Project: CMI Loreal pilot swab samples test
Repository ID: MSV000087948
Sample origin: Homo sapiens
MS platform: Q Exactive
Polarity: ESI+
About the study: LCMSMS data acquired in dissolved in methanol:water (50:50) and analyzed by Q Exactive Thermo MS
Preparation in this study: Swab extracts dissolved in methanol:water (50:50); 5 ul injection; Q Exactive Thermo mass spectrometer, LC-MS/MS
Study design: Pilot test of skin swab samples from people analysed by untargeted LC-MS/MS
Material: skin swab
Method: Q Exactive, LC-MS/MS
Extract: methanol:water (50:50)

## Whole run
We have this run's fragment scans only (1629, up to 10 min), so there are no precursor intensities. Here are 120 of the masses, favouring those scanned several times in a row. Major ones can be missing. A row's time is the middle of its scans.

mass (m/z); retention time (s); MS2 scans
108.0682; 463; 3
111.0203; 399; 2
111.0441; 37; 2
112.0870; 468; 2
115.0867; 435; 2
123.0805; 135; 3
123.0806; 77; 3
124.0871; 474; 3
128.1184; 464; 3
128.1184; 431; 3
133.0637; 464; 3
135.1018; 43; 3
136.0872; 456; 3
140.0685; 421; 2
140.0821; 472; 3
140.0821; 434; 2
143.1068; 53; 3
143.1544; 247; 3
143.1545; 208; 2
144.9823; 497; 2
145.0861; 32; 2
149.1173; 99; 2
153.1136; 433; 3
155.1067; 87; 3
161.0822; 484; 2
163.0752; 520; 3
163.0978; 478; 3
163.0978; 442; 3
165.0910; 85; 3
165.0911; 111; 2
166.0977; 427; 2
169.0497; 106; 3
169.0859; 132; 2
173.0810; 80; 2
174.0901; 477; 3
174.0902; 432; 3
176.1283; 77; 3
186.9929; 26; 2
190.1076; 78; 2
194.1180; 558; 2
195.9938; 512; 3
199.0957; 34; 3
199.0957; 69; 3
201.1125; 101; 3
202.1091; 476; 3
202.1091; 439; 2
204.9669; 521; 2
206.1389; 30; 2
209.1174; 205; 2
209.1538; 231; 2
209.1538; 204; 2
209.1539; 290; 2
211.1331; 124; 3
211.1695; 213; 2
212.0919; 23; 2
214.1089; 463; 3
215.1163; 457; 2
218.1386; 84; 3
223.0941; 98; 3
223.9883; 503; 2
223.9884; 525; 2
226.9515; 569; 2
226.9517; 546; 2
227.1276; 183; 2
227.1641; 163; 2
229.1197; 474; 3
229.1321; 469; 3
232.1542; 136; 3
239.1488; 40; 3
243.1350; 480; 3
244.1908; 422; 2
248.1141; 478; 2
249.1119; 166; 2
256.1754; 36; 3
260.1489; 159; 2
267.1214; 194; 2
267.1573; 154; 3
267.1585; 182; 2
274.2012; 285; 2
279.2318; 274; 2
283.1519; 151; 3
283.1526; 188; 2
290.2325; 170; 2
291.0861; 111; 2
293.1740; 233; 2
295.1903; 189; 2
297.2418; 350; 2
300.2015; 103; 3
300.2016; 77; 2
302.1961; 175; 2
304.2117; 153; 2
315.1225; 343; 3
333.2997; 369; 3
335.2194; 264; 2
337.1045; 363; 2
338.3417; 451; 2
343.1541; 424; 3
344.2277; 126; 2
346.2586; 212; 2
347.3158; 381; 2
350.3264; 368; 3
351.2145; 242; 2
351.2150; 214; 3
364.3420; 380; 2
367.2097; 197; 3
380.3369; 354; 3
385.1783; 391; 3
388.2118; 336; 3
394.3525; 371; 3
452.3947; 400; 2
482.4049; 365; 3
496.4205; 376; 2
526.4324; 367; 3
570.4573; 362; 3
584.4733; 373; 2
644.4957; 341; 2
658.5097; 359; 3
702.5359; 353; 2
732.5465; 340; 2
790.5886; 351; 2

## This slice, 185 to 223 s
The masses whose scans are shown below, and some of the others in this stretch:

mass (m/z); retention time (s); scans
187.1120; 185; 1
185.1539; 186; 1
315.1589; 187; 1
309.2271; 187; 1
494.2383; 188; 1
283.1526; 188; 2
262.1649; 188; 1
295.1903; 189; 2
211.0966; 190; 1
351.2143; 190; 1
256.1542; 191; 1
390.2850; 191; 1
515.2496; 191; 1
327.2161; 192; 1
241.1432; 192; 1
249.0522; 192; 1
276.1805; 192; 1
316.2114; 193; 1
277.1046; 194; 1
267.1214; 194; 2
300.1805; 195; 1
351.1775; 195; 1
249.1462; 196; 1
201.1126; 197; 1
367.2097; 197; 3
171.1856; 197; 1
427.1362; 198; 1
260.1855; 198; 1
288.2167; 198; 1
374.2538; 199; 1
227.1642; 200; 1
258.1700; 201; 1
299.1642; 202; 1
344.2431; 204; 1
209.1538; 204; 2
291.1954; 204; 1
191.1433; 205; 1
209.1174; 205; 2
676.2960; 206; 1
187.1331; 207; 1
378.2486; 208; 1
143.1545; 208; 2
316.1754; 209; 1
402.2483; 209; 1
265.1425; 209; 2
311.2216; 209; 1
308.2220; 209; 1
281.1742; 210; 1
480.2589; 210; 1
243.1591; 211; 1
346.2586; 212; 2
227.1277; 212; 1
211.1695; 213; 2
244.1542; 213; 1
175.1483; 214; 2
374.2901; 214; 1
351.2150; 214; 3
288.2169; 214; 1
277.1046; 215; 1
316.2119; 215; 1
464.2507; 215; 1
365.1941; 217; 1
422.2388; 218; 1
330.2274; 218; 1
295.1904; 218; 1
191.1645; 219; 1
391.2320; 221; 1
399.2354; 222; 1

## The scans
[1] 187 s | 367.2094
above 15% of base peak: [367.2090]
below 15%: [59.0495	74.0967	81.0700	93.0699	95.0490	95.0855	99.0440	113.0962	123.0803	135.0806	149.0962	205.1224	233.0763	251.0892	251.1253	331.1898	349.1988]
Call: Tentative composition C18H32NaO6+.
Fragment ions:
  59.0495: C3H7O+
  81.0700: C6H9+
  93.0699: C7H9+
  95.0490: C6H7O+
  95.0855: C7H11+
  99.0440: C5H7O2+
  113.0962: C7H13O+
  123.0803: C8H11O+
  135.0806: C9H11O+
  149.0962: C10H13O+
  251.0892: C11H16NaO5+
  251.1253: C12H20NaO4+
  349.1988: C18H30NaO5+ loss of H2O
  367.2090: precursor

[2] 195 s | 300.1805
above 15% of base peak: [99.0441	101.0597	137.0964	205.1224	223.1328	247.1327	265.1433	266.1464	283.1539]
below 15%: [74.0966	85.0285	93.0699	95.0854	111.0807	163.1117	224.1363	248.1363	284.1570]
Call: The ion is C15H26NO5+.
Fragment ions:
  85.0285: C4H5O2+
  93.0699: C7H9+
  95.0854: C7H11+
  99.0441: C5H7O2+
  101.0597: C5H9O2+
  111.0807: C7H11O+
  137.0964: C9H13O+
  163.1117: C11H15O+
  205.1224: C13H17O2+
  223.1328: C13H19O3+ loss of C2H7NO2
  247.1327: C15H19O3+ loss of 2 H2O + NH3
  265.1433: C15H21O4+ loss of H2O + NH3
  283.1539: C15H23O5+ loss of NH3

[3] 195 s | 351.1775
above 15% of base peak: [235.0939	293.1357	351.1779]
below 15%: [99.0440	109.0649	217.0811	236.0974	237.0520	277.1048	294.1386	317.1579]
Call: C17H28NaO6+; most likely C17H28O6 as [M+Na]+. No structure assigned.
Fragment ions:
  235.0939: C11H16NaO4+
  277.1048: C13H18NaO5+ loss of C4H10O
  293.1357: C14H22NaO5+ loss of C3H6O
  351.1779: precursor

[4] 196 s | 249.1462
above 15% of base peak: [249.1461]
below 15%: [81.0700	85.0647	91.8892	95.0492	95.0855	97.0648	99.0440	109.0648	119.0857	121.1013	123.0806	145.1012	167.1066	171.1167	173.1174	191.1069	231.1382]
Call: Tentative composition C13H22NaO3+.
Possible structures for C13H22O3 [M+Na]+ (probability):
  0.34 Methyl dihydrojasmonate, CCCCCC1C(=O)CCC1CC(=O)OC
  0.66 not listed
Fragment ions:
  81.0700: C6H9+
  85.0647: C5H9O+
  95.0492: C6H7O+
  95.0855: C7H11+
  97.0648: C6H9O+
  99.0440: C5H7O2+
  109.0648: C7H9O+
  119.0857: C9H11+
  121.1013: C9H13+
  123.0806: C8H11O+
  145.1012: C11H13+
  167.1066: C10H15O2+ loss of C3H7NaO
  171.1167: C13H15+
  173.1174: C9H17O3+ loss of C4H5Na
  249.1461: precursor

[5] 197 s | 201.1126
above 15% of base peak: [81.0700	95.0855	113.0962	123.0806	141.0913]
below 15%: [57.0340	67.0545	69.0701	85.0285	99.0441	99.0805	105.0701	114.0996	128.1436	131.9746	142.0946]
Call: C10H17O4+; most likely C10H16O4 as [M+H]+. No structure assigned.
Fragment ions:
  57.0340: C3H5O+
  81.0700: C6H9+
  85.0285: C4H5O2+
  95.0855: C7H11+
  99.0441: C5H7O2+
  105.0701: C8H9+
  113.0962: C7H13O+ loss of C3H4O3
  123.0806: C8H11O+ loss of C2H6O3
  141.0913: C8H13O2+ loss of C2H4O2

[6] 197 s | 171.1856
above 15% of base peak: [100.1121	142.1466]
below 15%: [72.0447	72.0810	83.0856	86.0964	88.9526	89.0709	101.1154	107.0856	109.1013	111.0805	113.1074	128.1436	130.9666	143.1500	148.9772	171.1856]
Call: C10H23N2+; most likely C10H22N2 as [M+H]+. No structure assigned.
Possible structures for C10H22N2 [M+H]+ (probability):
  0.14 N,N,N',N'-tetraethylethene-1,2-diamine, CCN(C=CN(CC)CC)CC
  0.86 not listed
Fragment ions:
  72.0810: C4H10N+ loss of C6H13N
  100.1121: C6H14N+ loss of C4H9N
  113.1074: C6H13N2+ loss of C4H10
  128.1436: C8H18N+ loss of C2H5N
  171.1856: precursor

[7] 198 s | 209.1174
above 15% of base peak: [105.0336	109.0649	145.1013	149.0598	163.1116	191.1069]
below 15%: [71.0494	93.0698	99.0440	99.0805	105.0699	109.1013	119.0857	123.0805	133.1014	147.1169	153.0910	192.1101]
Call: The ion is C12H17O3+.
Fragment ions:
  71.0494: C4H7O+
  93.0698: C7H9+
  99.0440: C5H7O2+
  99.0805: C6H11O+
  105.0336: C7H5O+
  105.0699: C8H9+
  109.0649: C7H9O+
  109.1013: C8H13+
  119.0857: C9H11+ loss of C3H6O3
  123.0805: C8H11O+ loss of C4H6O2
  133.1014: C10H13+ loss of C2H4O3
  145.1013: C11H13+ loss of CH2O2 + H2O
  147.1169: C11H15+ loss of CH2O3
  149.0598: C9H9O2+ loss of C3H8O
  153.0910: C9H13O2+ loss of C3H4O
  163.1116: C11H15O+ loss of CH2O2
  191.1069: C12H15O2+ loss of H2O

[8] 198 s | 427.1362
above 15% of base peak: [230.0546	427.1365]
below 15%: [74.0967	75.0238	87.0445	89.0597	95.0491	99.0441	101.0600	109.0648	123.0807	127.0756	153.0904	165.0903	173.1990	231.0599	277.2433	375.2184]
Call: Tentative composition C21H24NaO8+.
Possible structures for C21H24O8 [M+Na]+ (probability):
  0.12 armaosigenin, COc1cc(C(O)C(CO)Oc2c(OC)cc(C=CC=O)cc2OC)ccc1O
  0.05 COC(=O)C=Cc1ccc(OC(CO)C(O)c2ccc(O)c(OC)c2)c(OC)c1
  0.83 not listed
Fragment ions:
  87.0445: C4H7O2+
  89.0597: C4H9O2+
  95.0491: C6H7O+
  99.0441: C5H7O2+
  101.0600: C5H9O2+
  109.0648: C7H9O+
  123.0807: C8H11O+
  127.0756: C7H11O2+
  153.0904: C9H13O2+
  165.0903: C10H13O2+
  230.0546: C11H11NaO4+•
  427.1365: precursor

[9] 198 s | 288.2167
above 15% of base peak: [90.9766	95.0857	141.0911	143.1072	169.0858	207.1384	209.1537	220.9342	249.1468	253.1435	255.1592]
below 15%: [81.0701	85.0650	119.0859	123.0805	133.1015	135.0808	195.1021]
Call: C15H30NO4+; most likely C15H26O4 as [M+NH4]+. No structure assigned. Much of the strong signal is not assigned to this ion.

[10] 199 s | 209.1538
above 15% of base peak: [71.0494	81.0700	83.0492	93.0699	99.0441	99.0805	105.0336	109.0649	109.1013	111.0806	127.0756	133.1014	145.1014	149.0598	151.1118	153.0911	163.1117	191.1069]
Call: C13H21O2+; most likely C13H20O2 as [M+H]+. No structure assigned.
Fragment ions:
  71.0494: C4H7O+
  81.0700: C6H9+
  83.0492: C5H7O+
  93.0699: C7H9+
  99.0441: C5H7O2+
  99.0805: C6H11O+
  105.0336: C7H5O+
  109.0649: C7H9O+
  109.1013: C8H13+
  111.0806: C7H11O+ loss of C6H10O
  127.0756: C7H11O2+ loss of C6H10
  133.1014: C10H13+ loss of C3H8O2
  145.1014: C11H13+
  151.1118: C10H15O+ loss of C3H6O
  153.0911: C9H13O2+ loss of C4H8
  163.1117: C11H15O+ loss of C2H6O

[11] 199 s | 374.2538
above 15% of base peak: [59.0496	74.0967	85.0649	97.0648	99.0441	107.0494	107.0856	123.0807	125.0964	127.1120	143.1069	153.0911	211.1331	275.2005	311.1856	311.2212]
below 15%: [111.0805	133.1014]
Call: The ion is C19H36NO6+.
Fragment ions:
  59.0496: C3H7O+
  85.0649: C5H9O+
  97.0648: C6H9O+
  99.0441: C5H7O2+
  107.0494: C7H7O+
  107.0856: C8H11+
  111.0805: C7H11O+
  123.0807: C8H11O+
  125.0964: C8H13O+
  127.1120: C8H15O+
  133.1014: C10H13+
  143.1069: C8H15O2+
  153.0911: C9H13O2+
  211.1331: C12H19O3+
  275.2005: C18H27O2+
  311.1856: C17H27O5+
  311.2212: C18H31O4+ loss of CH5NO2

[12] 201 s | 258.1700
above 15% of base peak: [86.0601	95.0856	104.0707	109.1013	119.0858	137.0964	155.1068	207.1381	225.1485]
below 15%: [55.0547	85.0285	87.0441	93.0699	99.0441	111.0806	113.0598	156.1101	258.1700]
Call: The ion is C13H24NO4+.
Fragment ions:
  55.0547: C4H7+
  85.0285: C4H5O2+
  86.0601: C4H8NO+
  87.0441: C4H7O2+
  93.0699: C7H9+
  95.0856: C7H11+
  99.0441: C5H7O2+
  104.0707: C4H10NO2+
  109.1013: C8H13+
  111.0806: C7H11O+
  113.0598: C6H9O2+
  119.0858: C9H11+
  137.0964: C9H13O+
  155.1068: C9H15O2+
  258.1700: precursor

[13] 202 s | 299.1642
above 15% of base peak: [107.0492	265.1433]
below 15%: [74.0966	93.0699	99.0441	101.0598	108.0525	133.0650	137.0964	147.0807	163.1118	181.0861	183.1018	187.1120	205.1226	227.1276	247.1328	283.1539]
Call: The ion is C19H23O3+.
Fragment ions:
  93.0699: C7H9+
  99.0441: C5H7O2+
  107.0492: C7H7O+
  133.0650: C9H9O+
  183.1018: C10H15O3+
  187.1120: C13H15O+
  247.1328: C15H19O3+ loss of C4H4

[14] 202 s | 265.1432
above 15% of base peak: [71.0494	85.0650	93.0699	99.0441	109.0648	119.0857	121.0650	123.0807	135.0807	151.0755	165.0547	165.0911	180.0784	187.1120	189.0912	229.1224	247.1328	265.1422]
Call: The ion is C15H21O4+.
Fragment ions:
  71.0494: C4H7O+
  85.0650: C5H9O+
  93.0699: C7H9+
  99.0441: C5H7O2+
  109.0648: C7H9O+
  119.0857: C9H11+
  121.0650: C8H9O+
  123.0807: C8H11O+
  135.0807: C9H11O+
  151.0755: C9H11O2+
  165.0547: C9H9O3+
  165.0911: C10H13O2+
  180.0784: C10H12O3+•
  187.1120: C13H15O+ loss of C2H6O3
  189.0912: C12H13O2+ loss of C3H8O2
  229.1224: C15H17O2+ loss of 2 H2O
  247.1328: C15H19O3+ loss of H2O
  265.1422: precursor

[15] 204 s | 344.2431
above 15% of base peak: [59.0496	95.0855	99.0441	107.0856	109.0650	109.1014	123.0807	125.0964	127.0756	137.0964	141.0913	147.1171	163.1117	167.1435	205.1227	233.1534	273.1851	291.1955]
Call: C18H34NO5+; most likely C18H30O5 as [M+NH4]+. No structure assigned.
Fragment ions:
  59.0496: C3H7O+
  95.0855: C7H11+
  99.0441: C5H7O2+
  107.0856: C8H11+
  109.0650: C7H9O+
  109.1014: C8H13+
  123.0807: C8H11O+
  125.0964: C8H13O+
  127.0756: C7H11O2+
  137.0964: C9H13O+
  141.0913: C8H13O2+
  147.1171: C11H15+
  163.1117: C11H15O+
  167.1435: C11H19O+
  233.1534: C15H21O2+
  273.1851: C18H25O2+
  291.1955: C18H27O3+ loss of 2 H2O + NH3

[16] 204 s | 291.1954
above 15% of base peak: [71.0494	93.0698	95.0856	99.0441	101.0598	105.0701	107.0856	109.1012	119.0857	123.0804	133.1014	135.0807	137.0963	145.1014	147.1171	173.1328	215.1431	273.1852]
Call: Appears at about the same time as scan 15, and the two masses fit one molecule, C18H30O5, as [M+NH4]+ there and [M+H-2H2O]+ here. So this ion is probably C18H27O3+.
Fragment ions:
  71.0494: C4H7O+
  93.0698: C7H9+
  95.0856: C7H11+
  99.0441: C5H7O2+
  101.0598: C5H9O2+
  105.0701: C8H9+
  107.0856: C8H11+
  109.1012: C8H13+
  119.0857: C9H11+
  123.0804: C8H11O+
  133.1014: C10H13+
  135.0807: C9H11O+
  137.0963: C9H13O+
  145.1014: C11H13+
  147.1171: C11H15+
  173.1328: C13H17+
  215.1431: C15H19O+ loss of C3H8O2
  273.1852: C18H25O2+ loss of H2O

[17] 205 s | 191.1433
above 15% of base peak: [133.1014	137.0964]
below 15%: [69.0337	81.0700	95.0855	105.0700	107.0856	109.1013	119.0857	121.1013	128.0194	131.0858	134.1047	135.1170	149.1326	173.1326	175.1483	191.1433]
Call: Comes out with scan 10, and together they fit one molecule, C13H20O2, as [M+H]+ there and [M+H-H2O]+ here. The ion is then C13H19O+.
Possible structures (probability):
  0.04 CC1=CC(=O)CC(C)(C)C1C=CC(C)O as [M+H-H2O]+
  0.04 4-(2,6,6-Trimethylcyclohexa-1,3-dienyl)but-3-en-2-one, CC(=O)C=CC1=C(C)C=CCC1(C)C as [M+H]+
  0.04 CC(=O)C=CC1C(C)=CCC(O)C1(C)C as [M+H-H2O]+
  0.03 Megastigmatrienone, C=CC=CC1C(C)=CC(=O)CC1(C)C as [M+H]+
  0.85 not listed
Fragment ions:
  69.0337: C4H5O+
  107.0856: C8H11+ loss of C5H8O
  109.1013: C8H13+ loss of C5H6O
  121.1013: C9H13+ loss of C4H6O
  133.1014: C10H13+ loss of C3H6O
  135.1170: C10H15+ loss of C3H4O
  137.0964: C9H13O+ loss of C4H6
  149.1326: C11H17+ loss of C2H2O
  173.1326: C13H17+ loss of H2O
  191.1433: precursor

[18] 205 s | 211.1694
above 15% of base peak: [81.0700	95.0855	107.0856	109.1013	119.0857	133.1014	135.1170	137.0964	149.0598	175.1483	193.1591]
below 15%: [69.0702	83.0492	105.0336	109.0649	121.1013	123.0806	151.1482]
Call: The ion is C13H23O2+.
Fragment ions:
  69.0702: C5H9+
  81.0700: C6H9+
  83.0492: C5H7O+
  95.0855: C7H11+
  107.0856: C8H11+
  109.0649: C7H9O+
  109.1013: C8H13+
  121.1013: C9H13+ loss of C4H10O2
  123.0806: C8H11O+ loss of C5H12O
  133.1014: C10H13+
  135.1170: C10H15+ loss of C3H8O2
  137.0964: C9H13O+ loss of C4H10O
  151.1482: C11H19+ loss of C2H4O2
  175.1483: C13H19+ loss of 2 H2O
  193.1591: C13H21O+ loss of H2O

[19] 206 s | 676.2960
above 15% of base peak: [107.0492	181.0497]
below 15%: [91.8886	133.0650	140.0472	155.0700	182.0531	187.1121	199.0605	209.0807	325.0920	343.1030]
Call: C34H46NO13+; most likely C34H42O13 as [M+NH4]+. No structure assigned.
Possible structures for C34H42O13 [M+NH4]+ (probability):
  0.17 COc1cc(C(=O)OCC2OC(OC(CCc3ccc(O)cc3)CC(O)CCc3ccc(O)cc3)C(O)C(O)C2O)cc(OC)c1O (in silico)
  0.83 not listed
Fragment ions:
  107.0492: C7H7O+
  181.0497: C9H9O4+
  199.0605: C9H11O5+
  343.1030: C15H19O9+

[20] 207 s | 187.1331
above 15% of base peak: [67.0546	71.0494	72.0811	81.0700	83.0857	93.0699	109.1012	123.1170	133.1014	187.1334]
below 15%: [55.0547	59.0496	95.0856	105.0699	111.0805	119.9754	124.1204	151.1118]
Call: C10H19O3+; most likely C10H18O3 as [M+H]+. No structure assigned.
Fragment ions:
  55.0547: C4H7+
  59.0496: C3H7O+
  67.0546: C5H7+
  71.0494: C4H7O+
  81.0700: C6H9+
  83.0857: C6H11+
  93.0699: C7H9+
  95.0856: C7H11+ loss of C3H8O3
  105.0699: C8H9+
  109.1012: C8H13+ loss of C2H6O3
  111.0805: C7H11O+ loss of C3H8O2
  123.1170: C9H15+ loss of CH2O2 + H2O
  133.1014: C10H13+ loss of 3 H2O
  151.1118: C10H15O+ loss of 2 H2O
  187.1334: precursor

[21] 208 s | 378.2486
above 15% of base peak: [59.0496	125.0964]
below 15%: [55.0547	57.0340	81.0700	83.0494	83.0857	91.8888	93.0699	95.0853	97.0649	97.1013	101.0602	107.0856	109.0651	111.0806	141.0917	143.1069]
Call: C18H36NO7+; most likely C18H32O7 as [M+NH4]+. No structure assigned.
Fragment ions:
  55.0547: C4H7+
  57.0340: C3H5O+
  59.0496: C3H7O+
  81.0700: C6H9+
  83.0494: C5H7O+
  83.0857: C6H11+
  93.0699: C7H9+
  95.0853: C7H11+
  97.0649: C6H9O+
  97.1013: C7H13+
  101.0602: C5H9O2+
  107.0856: C8H11+
  109.0651: C7H9O+
  111.0806: C7H11O+
  125.0964: C8H13O+
  141.0917: C8H13O2+
  143.1069: C8H15O2+

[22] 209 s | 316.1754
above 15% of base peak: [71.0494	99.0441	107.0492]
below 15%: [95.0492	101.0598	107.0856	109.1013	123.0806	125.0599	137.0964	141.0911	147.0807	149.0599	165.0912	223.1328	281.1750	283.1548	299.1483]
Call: C15H26NO6+; most likely C15H22O6 as [M+NH4]+. No structure assigned.
Fragment ions:
  71.0494: C4H7O+
  95.0492: C6H7O+
  99.0441: C5H7O2+
  101.0598: C5H9O2+
  107.0492: C7H7O+
  107.0856: C8H11+
  109.1013: C8H13+
  123.0806: C8H11O+
  125.0599: C7H9O2+
  137.0964: C9H13O+
  141.0911: C8H13O2+
  147.0807: C10H11O+
  149.0599: C9H9O2+
  165.0912: C10H13O2+
  223.1328: C13H19O3+ loss of C2H7NO3
  299.1483: C15H23O6+ loss of NH3

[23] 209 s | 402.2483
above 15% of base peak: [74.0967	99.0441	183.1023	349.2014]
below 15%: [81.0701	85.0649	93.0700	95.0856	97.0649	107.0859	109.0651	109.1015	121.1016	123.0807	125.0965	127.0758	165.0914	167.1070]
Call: The ion is C20H36NO7+.
Fragment ions:
  81.0701: C6H9+
  85.0649: C5H9O+
  93.0700: C7H9+
  95.0856: C7H11+
  97.0649: C6H9O+
  99.0441: C5H7O2+
  107.0859: C8H11+
  109.0651: C7H9O+
  109.1015: C8H13+
  121.1016: C9H13+
  123.0807: C8H11O+
  125.0965: C8H13O+
  127.0758: C7H11O2+
  165.0914: C10H13O2+
  167.1070: C10H15O2+
  183.1023: C10H15O3+
  349.2014: C20H29O5+ loss of 2 H2O + NH3

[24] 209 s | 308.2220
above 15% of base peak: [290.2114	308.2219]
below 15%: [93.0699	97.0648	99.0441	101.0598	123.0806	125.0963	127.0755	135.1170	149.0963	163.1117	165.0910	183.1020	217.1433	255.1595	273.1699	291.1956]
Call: The ion is C18H30NO3+.
Fragment ions:
  93.0699: C7H9+
  97.0648: C6H9O+
  99.0441: C5H7O2+
  101.0598: C5H9O2+
  123.0806: C8H11O+
  125.0963: C8H13O+
  127.0755: C7H11O2+
  135.1170: C10H15+
  149.0963: C10H13O+
  163.1117: C11H15O+
  165.0910: C10H13O2+
  183.1020: C10H15O3+
  290.2114: C18H28NO2+ loss of H2O
  291.1956: C18H27O3+ loss of NH3
  308.2219: precursor

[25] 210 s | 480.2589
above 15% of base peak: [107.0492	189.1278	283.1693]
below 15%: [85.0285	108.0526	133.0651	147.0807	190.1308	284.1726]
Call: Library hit: 2-[1,7-bis(4-hydroxyphenyl)heptan-3-yloxy]-6-(hydroxymethyl)oxane-3,4,5-triol; C25H34O8; [M+NH4]+; OCC1OC(OC(CCCCc2ccc(O)cc2)CCc2ccc(O)cc2)C(O)C(O)C1O. No standard was run, so an isomer is possible.
Fragment ions:
  85.0285: C4H5O2+
  107.0492: C7H7O+
  133.0651: C9H9O+
  147.0807: C10H11O+
  189.1278: C13H17O+
  283.1693: C19H23O2+

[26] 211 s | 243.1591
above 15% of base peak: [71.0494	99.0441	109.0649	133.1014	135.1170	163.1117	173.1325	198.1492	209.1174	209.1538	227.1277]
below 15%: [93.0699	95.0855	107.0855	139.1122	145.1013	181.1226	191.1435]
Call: C13H23O4+; most likely C13H22O4 as [M+H]+. No structure assigned.
Fragment ions:
  71.0494: C4H7O+
  93.0699: C7H9+
  95.0855: C7H11+
  99.0441: C5H7O2+
  107.0855: C8H11+
  109.0649: C7H9O+
  133.1014: C10H13+
  135.1170: C10H15+
  139.1122: C9H15O+
  145.1013: C11H13+
  163.1117: C11H15O+
  181.1226: C11H17O2+ loss of C2H6O2
  209.1174: C12H17O3+
  227.1277: C12H19O4+ loss of CH4

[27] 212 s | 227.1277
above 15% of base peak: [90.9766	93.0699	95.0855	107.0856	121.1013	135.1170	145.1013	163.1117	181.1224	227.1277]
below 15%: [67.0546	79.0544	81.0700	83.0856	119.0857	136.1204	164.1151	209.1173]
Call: The ion is C12H19O4+.
Fragment ions:
  67.0546: C5H7+
  79.0544: C6H7+
  81.0700: C6H9+
  83.0856: C6H11+
  93.0699: C7H9+
  95.0855: C7H11+
  107.0856: C8H11+
  119.0857: C9H11+
  121.1013: C9H13+
  135.1170: C10H15+ loss of C2H4O4
  145.1013: C11H13+
  163.1117: C11H15O+ loss of CH2O2 + H2O
  181.1224: C11H17O2+ loss of CH2O2
  209.1173: C12H17O3+ loss of H2O
  227.1277: precursor

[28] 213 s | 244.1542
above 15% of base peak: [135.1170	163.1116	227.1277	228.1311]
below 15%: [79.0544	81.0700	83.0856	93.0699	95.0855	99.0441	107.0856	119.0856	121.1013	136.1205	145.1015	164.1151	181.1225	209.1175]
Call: The ion is C12H22NO4+.
Fragment ions:
  81.0700: C6H9+
  93.0699: C7H9+
  95.0855: C7H11+
  107.0856: C8H11+
  121.1013: C9H13+
  135.1170: C10H15+
  145.1015: C11H13+
  163.1116: C11H15O+
  181.1225: C11H17O2+ loss of CH5NO2
  209.1175: C12H17O3+ loss of H2O + NH3
  227.1277: C12H19O4+ loss of NH3

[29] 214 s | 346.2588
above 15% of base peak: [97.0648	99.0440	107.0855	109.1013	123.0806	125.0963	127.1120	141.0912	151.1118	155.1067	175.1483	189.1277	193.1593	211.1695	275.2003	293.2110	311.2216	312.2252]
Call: C18H36NO5+; most likely C18H32O5 as [M+NH4]+. No structure assigned.
Fragment ions:
  97.0648: C6H9O+
  99.0440: C5H7O2+
  107.0855: C8H11+
  109.1013: C8H13+
  123.0806: C8H11O+
  125.0963: C8H13O+
  127.1120: C8H15O+
  141.0912: C8H13O2+
  151.1118: C10H15O+
  155.1067: C9H15O2+
  175.1483: C13H19+
  189.1277: C13H17O+
  211.1695: C13H23O2+
  275.2003: C18H27O2+
  293.2110: C18H29O3+ loss of 2 H2O + NH3
  311.2216: C18H31O4+ loss of H2O + NH3

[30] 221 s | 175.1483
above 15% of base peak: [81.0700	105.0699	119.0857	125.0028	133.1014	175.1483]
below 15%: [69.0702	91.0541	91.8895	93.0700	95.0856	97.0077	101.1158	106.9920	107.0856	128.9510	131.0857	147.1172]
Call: The ion is C13H19+.
Fragment ions:
  69.0702: C5H9+
  81.0700: C6H9+ loss of C7H10
  91.0541: C7H7+ loss of C6H12
  93.0700: C7H9+ loss of C6H10
  95.0856: C7H11+ loss of C6H8
  105.0699: C8H9+ loss of C5H10
  107.0856: C8H11+ loss of C5H8
  119.0857: C9H11+ loss of C4H8
  131.0857: C10H11+ loss of C3H8
  133.1014: C10H13+ loss of C3H6
  147.1172: C11H15+ loss of C2H4
  175.1483: precursor

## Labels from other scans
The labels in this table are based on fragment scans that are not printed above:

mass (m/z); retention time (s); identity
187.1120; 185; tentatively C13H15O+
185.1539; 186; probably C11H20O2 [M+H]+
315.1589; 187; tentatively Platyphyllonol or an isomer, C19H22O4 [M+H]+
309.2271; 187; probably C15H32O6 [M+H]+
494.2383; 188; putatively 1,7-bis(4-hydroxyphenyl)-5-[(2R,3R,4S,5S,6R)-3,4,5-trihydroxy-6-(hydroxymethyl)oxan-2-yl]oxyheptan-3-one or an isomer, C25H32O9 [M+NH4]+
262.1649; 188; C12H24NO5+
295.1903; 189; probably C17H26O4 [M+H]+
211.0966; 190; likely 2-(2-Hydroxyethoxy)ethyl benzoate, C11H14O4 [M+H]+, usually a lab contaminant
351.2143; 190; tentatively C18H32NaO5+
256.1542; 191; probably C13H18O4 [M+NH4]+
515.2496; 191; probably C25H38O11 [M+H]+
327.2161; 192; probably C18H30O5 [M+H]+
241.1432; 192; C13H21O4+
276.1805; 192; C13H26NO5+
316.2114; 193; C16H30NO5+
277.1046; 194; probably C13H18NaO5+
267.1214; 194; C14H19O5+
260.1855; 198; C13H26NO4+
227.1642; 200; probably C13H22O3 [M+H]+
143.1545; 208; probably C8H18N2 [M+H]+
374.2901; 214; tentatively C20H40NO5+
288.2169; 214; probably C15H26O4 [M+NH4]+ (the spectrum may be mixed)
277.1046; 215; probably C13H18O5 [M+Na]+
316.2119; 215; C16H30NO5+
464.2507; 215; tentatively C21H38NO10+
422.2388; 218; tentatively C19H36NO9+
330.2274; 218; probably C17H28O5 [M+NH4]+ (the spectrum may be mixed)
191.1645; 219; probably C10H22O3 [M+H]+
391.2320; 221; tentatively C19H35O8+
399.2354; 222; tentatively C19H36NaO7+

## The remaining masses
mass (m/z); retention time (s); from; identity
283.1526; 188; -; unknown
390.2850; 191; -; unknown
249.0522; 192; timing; probably [M+K]+ of the molecule that gives 211.0966 (likely 2-(2-Hydroxyethoxy)ethyl benzoate), usually a lab contaminant
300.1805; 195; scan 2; C15H26NO5+
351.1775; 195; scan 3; probably C17H28O6 [M+Na]+
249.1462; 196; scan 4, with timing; probably [M+Na]+ of the molecule that gives 227.1642 (C13H22O3)
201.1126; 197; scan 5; probably C10H16O4 [M+H]+
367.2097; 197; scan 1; tentatively C18H32NaO6+
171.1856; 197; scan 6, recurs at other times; probably C10H22N2 [M+H]+ (perhaps background, or a peak's tail)
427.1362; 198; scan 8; tentatively C21H24NaO8+
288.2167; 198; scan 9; probably C15H26O4 [M+NH4]+ (the spectrum may be mixed)
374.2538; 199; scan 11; C19H36NO6+
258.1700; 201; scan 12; C13H24NO4+
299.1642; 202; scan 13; C19H23O3+
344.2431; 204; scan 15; probably C18H30O5 [M+NH4]+
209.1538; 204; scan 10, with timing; probably [M+H-H2O]+ of the molecule that gives 227.1642 (C13H22O3)
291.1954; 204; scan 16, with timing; probably [M+H-2H2O]+ of the molecule that gives 344.2431 (C18H30O5)
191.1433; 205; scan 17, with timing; probably [M+H-2H2O]+ of the molecule that gives 227.1642 (C13H22O3)
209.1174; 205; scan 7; C12H17O3+
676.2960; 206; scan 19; probably C34H42O13 [M+NH4]+
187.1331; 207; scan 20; probably C10H18O3 [M+H]+
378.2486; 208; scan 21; probably C18H32O7 [M+NH4]+
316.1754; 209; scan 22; probably C15H22O6 [M+NH4]+
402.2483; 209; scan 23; C20H36NO7+
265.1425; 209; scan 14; C15H21O4+
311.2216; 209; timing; probably [M+H-H2O]+ of the molecule that gives 346.2586 (C18H32O5)
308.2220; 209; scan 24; C18H30NO3+
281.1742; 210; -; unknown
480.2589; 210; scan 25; putatively 2-[1,7-bis(4-hydroxyphenyl)heptan-3-yloxy]-6-(hydroxymethyl)oxane-3,4,5-triol or an isomer, C25H34O8 [M+NH4]+
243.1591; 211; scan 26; probably C13H22O4 [M+H]+
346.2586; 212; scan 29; probably C18H32O5 [M+NH4]+
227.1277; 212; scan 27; C12H19O4+
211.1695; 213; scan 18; C13H23O2+
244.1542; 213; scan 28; C12H22NO4+
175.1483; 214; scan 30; C13H19+
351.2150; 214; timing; probably [M+Na]+ of the molecule that gives 346.2586 (C18H32O5)
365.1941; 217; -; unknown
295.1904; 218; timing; probably [M+H-H2O]+ of the molecule that gives 330.2274 (C17H28O5)

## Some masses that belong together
- At 190 s, 2 masses probably come from one molecule, likely 2-(2-Hydroxyethoxy)ethyl benzoate (C11H14O4), usually a lab contaminant: 211.0966 [M+H]+ and 249.0522 [M+K]+.
- At 200 s, 4 masses probably come from one molecule, C13H22O3: 227.1642 [M+H]+, 249.1462 [M+Na]+, 209.1538 [M+H-H2O]+ and 191.1433 [M+H-2H2O]+.
- At 204 s, 2 masses probably come from one molecule, C18H30O5: 344.2431 [M+NH4]+ and 291.1954 [M+H-2H2O]+.
- At 212 s, 3 masses probably come from one molecule, C18H32O5: 346.2586 [M+NH4]+, 351.2150 [M+Na]+ and 311.2216 [M+H-H2O]+.
- At 218 s, 2 masses probably come from one molecule, C17H28O5: 330.2274 [M+NH4]+ and 295.1904 [M+H-H2O]+.